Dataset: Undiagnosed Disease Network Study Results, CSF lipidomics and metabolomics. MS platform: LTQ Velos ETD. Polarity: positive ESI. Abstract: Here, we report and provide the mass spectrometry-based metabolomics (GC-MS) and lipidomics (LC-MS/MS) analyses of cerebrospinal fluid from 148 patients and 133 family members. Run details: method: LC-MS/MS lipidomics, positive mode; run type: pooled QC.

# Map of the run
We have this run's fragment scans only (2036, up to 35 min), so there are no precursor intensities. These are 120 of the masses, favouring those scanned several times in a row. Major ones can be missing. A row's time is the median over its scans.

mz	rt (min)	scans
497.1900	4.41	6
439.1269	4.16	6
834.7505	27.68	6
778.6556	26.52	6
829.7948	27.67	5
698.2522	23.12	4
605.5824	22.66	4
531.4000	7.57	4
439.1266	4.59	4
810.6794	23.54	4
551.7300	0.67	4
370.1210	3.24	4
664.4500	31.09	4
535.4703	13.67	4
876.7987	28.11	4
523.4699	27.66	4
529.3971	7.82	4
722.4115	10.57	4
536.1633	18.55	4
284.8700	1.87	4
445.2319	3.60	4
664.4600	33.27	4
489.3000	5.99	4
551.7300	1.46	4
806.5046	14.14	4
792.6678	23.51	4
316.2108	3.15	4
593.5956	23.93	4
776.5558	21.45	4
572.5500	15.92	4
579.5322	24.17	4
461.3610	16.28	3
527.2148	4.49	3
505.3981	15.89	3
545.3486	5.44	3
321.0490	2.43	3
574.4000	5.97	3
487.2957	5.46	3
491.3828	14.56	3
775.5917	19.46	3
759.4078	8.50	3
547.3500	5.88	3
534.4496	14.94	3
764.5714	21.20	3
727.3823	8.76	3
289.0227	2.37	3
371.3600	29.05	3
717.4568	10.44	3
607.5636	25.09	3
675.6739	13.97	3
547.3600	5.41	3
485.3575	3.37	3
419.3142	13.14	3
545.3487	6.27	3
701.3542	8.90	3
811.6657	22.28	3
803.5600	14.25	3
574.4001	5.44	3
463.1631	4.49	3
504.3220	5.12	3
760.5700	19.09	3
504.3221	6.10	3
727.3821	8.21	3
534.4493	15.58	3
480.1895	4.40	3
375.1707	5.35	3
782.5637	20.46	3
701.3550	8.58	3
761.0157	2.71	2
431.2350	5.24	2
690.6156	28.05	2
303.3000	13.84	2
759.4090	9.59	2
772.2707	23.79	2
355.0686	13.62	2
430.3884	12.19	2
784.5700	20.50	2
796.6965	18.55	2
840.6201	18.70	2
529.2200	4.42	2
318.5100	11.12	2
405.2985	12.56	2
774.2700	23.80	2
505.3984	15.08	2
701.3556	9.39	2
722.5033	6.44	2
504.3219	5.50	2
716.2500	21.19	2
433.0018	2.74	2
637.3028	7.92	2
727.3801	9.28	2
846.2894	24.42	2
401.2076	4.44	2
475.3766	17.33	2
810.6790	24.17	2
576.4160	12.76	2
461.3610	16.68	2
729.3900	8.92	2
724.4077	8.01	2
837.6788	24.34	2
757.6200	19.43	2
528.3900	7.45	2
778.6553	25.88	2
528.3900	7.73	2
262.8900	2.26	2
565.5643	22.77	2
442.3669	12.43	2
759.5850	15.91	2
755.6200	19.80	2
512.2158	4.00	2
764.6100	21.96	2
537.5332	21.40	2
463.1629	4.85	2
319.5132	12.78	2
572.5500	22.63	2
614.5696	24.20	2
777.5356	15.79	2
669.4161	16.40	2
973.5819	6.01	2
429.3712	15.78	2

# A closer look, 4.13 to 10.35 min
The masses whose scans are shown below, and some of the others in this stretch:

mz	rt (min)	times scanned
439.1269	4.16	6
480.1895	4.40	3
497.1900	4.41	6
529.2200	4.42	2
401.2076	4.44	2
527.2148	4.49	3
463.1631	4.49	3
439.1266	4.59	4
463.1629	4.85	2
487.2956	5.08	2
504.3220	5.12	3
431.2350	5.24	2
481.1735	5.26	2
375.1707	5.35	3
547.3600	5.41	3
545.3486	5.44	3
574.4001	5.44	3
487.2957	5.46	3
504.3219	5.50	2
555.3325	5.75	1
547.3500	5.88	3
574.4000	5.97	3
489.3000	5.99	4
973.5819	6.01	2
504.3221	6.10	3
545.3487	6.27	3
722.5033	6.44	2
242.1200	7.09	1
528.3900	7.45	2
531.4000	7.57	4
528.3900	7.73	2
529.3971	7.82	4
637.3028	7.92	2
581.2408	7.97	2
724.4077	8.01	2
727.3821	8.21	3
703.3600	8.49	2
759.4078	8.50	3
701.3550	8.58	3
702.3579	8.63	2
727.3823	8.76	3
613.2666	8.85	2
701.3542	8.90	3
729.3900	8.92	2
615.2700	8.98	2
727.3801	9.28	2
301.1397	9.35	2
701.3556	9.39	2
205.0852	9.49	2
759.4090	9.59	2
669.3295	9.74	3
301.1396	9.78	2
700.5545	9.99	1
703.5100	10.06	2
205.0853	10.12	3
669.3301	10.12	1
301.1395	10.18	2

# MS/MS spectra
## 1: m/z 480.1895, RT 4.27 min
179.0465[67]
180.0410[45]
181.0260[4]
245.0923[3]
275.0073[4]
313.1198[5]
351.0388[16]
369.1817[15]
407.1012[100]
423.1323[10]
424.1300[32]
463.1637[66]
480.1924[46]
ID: Mass differences fit NH3 to 463.1637.

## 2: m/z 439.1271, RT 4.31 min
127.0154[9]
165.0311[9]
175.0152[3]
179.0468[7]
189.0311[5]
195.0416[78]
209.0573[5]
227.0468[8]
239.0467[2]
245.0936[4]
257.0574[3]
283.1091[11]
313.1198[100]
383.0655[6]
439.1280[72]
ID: Candidate ion formulas, none certain: C23H25ClNaO5+ 0.14.

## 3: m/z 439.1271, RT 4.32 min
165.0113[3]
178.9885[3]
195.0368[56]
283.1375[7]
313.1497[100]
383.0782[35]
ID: Candidate ion formulas, none certain: C18H23N4O7S+ 0.48.

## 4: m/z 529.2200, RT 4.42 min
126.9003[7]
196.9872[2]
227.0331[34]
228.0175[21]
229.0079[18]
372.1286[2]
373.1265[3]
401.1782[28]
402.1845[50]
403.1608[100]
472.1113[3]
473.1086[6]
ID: Candidate ion formulas, none certain: C24H37N2O9S+ 0.16.

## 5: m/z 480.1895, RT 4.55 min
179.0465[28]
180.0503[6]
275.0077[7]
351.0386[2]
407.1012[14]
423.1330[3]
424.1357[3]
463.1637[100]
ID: Mass differences fit NH3 to 463.1637.

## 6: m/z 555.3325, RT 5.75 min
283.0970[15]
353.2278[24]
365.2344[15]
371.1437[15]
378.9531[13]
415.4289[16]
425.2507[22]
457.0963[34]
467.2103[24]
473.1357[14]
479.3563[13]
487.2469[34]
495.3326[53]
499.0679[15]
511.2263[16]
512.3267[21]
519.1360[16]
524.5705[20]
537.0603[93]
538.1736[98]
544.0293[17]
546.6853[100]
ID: Mass differences fit HNCO to 512.3267.

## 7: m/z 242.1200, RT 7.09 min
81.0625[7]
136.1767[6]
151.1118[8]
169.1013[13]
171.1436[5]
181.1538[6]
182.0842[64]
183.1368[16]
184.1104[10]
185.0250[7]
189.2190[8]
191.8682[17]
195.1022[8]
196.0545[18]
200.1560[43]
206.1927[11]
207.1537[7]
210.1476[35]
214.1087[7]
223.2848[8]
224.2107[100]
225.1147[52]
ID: Low-mass fragments fit 151.1118 C10H15O+.

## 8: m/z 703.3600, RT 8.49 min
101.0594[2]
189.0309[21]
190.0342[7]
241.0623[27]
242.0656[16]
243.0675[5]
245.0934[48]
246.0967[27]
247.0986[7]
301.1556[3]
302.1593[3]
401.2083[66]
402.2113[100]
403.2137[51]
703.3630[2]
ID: Tentative composition C35H59O10P2+. What was isolated is the M+2 isotope of that ion.

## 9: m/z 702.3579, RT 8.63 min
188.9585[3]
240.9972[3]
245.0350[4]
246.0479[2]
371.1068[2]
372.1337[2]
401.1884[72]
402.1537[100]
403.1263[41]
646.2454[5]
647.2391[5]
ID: Tentative composition C35H59O10P2+. What was isolated is the M+1 isotope of that ion.

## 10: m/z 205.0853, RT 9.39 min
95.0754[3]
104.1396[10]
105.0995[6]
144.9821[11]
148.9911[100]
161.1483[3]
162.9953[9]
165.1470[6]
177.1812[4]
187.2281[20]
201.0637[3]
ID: Composition C12H13O3+; not identified further. May be an in-source fragment. Some main peaks are unassigned, so the spectrum may be mixed.

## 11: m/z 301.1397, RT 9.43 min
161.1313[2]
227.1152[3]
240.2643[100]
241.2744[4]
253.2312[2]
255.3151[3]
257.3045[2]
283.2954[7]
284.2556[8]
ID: Composition C16H22NaO4+; not identified further. Another ion of the same compound would help confirm this.

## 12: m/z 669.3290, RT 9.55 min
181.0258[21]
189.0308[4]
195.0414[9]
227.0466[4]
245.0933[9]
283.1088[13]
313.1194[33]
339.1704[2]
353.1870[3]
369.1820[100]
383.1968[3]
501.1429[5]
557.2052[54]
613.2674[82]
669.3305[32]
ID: Mass differences fit C4H8 to 613.2674. Candidate ion formulas, none certain: C41H46N2NaO5+ 0.15.

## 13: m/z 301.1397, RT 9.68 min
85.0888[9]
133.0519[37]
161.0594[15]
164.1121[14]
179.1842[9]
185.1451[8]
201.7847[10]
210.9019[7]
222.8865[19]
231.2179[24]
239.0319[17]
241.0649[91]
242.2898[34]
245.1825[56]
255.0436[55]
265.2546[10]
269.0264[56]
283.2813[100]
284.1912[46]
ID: Composition C16H22NaO4+; not identified further. Another ion of the same compound would help confirm this.

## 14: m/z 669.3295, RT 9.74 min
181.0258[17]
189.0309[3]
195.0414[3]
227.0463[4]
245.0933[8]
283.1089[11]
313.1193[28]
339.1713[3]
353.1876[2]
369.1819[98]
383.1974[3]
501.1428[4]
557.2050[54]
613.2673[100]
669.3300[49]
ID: Mass differences fit C4H8 to 613.2673. Candidate ion formulas, none certain: C34H55O9P2+ 0.22.

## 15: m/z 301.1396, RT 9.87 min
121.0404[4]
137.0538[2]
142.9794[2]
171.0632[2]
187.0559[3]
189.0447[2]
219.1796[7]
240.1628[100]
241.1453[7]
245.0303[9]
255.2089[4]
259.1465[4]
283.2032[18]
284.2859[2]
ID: Composition C16H22NaO4+; not identified further. Another ion of the same compound would help confirm this.

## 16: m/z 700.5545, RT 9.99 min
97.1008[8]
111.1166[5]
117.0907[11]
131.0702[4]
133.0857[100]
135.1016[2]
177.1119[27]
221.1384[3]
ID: Likely formula C36H74O11 ([M+NH4]+, ion C36H78NO11+). Class: Organooxygen compounds.
Chance of each structure for C36H74O11 [M+NH4]+:
  CCCCCCCCCCCCCCCCOCCOCCOCCOCCOCCOCCOCCOCCOCCOCCO: 0.50
  other: 0.50
Peak formulas, by exact mass:
  177.1119 C8H17O4+
  133.0857 C6H13O3+
  117.0907 C6H13O2+
  111.1166 C8H15+
  97.1008 C7H13+

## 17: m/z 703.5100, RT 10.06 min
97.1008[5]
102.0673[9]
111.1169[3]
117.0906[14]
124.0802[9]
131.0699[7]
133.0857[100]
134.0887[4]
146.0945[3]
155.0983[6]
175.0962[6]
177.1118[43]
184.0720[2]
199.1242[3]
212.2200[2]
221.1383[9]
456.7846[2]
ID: Low-mass fragments fit 133.0857 C6H13O3+, 131.0699 C6H11O3+, 117.0906 C6H13O2+. Possible markers: 133.0857 (polyethylene glycol unit). Candidate ion formulas, none certain: C42H71O8+ 0.17.

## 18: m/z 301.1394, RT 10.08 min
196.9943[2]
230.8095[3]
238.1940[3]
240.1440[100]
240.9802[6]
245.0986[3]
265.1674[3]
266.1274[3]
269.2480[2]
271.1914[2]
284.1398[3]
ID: Composition C16H22NaO4+; not identified further. Another ion of the same compound would help confirm this.

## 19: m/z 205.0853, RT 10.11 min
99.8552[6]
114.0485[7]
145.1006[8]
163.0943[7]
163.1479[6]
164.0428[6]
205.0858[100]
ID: Likely formula C12H12O3 ([M+H]+, ion C12H13O3+).

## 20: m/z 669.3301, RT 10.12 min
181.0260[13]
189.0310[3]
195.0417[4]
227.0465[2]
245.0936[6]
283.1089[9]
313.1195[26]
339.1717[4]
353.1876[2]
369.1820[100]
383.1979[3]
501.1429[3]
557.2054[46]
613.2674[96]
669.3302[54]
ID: Mass differences fit C4H8 to 613.2674. Candidate ion formulas, none certain: C34H55O9P2+ 0.18.

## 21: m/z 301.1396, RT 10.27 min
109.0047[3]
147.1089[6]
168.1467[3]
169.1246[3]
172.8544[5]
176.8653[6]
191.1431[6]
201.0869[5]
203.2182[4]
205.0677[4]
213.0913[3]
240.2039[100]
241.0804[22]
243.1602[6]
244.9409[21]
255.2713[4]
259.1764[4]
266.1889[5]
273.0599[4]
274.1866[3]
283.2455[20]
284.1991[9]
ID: Composition C16H22NaO4+; not identified further. Another ion of the same compound would help confirm this.

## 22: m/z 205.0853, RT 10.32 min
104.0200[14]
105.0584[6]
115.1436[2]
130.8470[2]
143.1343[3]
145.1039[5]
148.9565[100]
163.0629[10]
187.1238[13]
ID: Tentative composition C12H13O3+. This scan alone may not settle the call. Some main peaks are unassigned, so the spectrum may be mixed.

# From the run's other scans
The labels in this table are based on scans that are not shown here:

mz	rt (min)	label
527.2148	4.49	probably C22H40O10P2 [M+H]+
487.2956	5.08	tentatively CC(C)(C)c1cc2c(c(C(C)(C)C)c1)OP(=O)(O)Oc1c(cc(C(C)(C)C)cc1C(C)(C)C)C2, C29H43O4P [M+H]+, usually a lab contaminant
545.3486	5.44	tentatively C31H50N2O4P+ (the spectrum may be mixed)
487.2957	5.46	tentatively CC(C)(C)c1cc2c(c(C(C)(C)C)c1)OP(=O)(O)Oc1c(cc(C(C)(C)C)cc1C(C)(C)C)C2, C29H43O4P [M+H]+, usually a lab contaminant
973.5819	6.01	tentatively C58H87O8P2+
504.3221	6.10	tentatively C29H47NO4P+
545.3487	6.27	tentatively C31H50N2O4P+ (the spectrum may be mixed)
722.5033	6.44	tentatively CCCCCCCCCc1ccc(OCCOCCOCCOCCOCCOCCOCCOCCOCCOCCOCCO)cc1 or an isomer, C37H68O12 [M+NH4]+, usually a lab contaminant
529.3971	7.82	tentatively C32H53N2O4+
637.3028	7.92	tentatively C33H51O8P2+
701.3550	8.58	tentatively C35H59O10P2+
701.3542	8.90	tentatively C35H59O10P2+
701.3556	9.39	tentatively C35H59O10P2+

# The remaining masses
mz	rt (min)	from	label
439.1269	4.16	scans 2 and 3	unknown
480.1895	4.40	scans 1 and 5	unknown
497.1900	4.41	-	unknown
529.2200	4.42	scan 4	unknown
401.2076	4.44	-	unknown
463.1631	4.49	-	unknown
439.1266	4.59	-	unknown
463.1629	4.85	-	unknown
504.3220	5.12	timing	probably [M+NH4]+ of the molecule that gives 487.2956 (C29H43O4P), usually a lab contaminant
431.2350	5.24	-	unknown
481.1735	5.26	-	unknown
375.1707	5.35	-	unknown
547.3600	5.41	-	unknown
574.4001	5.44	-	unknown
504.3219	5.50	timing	probably [M+NH4]+ of the molecule that gives 487.2957 (C29H43O4P), usually a lab contaminant
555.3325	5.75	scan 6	unknown
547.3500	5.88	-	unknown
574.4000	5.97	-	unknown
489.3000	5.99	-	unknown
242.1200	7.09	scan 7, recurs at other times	unknown (perhaps background, or a peak's tail)
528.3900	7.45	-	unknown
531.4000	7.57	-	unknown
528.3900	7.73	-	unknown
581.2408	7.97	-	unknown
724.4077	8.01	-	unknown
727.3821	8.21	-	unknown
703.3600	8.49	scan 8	perhaps an isotope peak of C35H59O10P2+
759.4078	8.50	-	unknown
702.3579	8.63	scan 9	perhaps an isotope peak of C35H59O10P2+
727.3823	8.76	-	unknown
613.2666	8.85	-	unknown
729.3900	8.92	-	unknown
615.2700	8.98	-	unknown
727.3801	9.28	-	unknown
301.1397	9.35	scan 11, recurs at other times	probably C16H22NaO4+ (perhaps background, or a peak's tail)
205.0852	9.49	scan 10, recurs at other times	probably C12H13O3+ (the spectrum may be mixed) (perhaps background, or a peak's tail)
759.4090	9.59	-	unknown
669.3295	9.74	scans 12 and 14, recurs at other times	unknown (perhaps background, or a peak's tail)
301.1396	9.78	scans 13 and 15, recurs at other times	probably C16H22NaO4+ (perhaps background, or a peak's tail)
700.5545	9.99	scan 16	probably C36H74O11 [M+NH4]+
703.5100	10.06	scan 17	unknown
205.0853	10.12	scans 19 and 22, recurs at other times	probably C12H12O3 [M+H]+ (perhaps background, or a peak's tail)
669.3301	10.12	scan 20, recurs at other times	unknown (perhaps background, or a peak's tail)
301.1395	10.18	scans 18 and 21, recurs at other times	probably C16H22NaO4+ (perhaps background, or a peak's tail)

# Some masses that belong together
- At 5.08 min, 2 masses probably come from one molecule, tentatively CC(C)(C)c1cc2c(c(C(C)(C)C)c1)OP(=O)(O)Oc1c(cc(C(C)(C)C)cc1C(C)(C)C)C2 (C29H43O4P), usually a lab contaminant: 487.2956 [M+H]+ and 504.3220 [M+NH4]+.
- At 5.46 min, 2 masses probably come from one molecule, tentatively CC(C)(C)c1cc2c(c(C(C)(C)C)c1)OP(=O)(O)Oc1c(cc(C(C)(C)C)cc1C(C)(C)C)C2 (C29H43O4P), usually a lab contaminant: 487.2957 [M+H]+ and 504.3219 [M+NH4]+.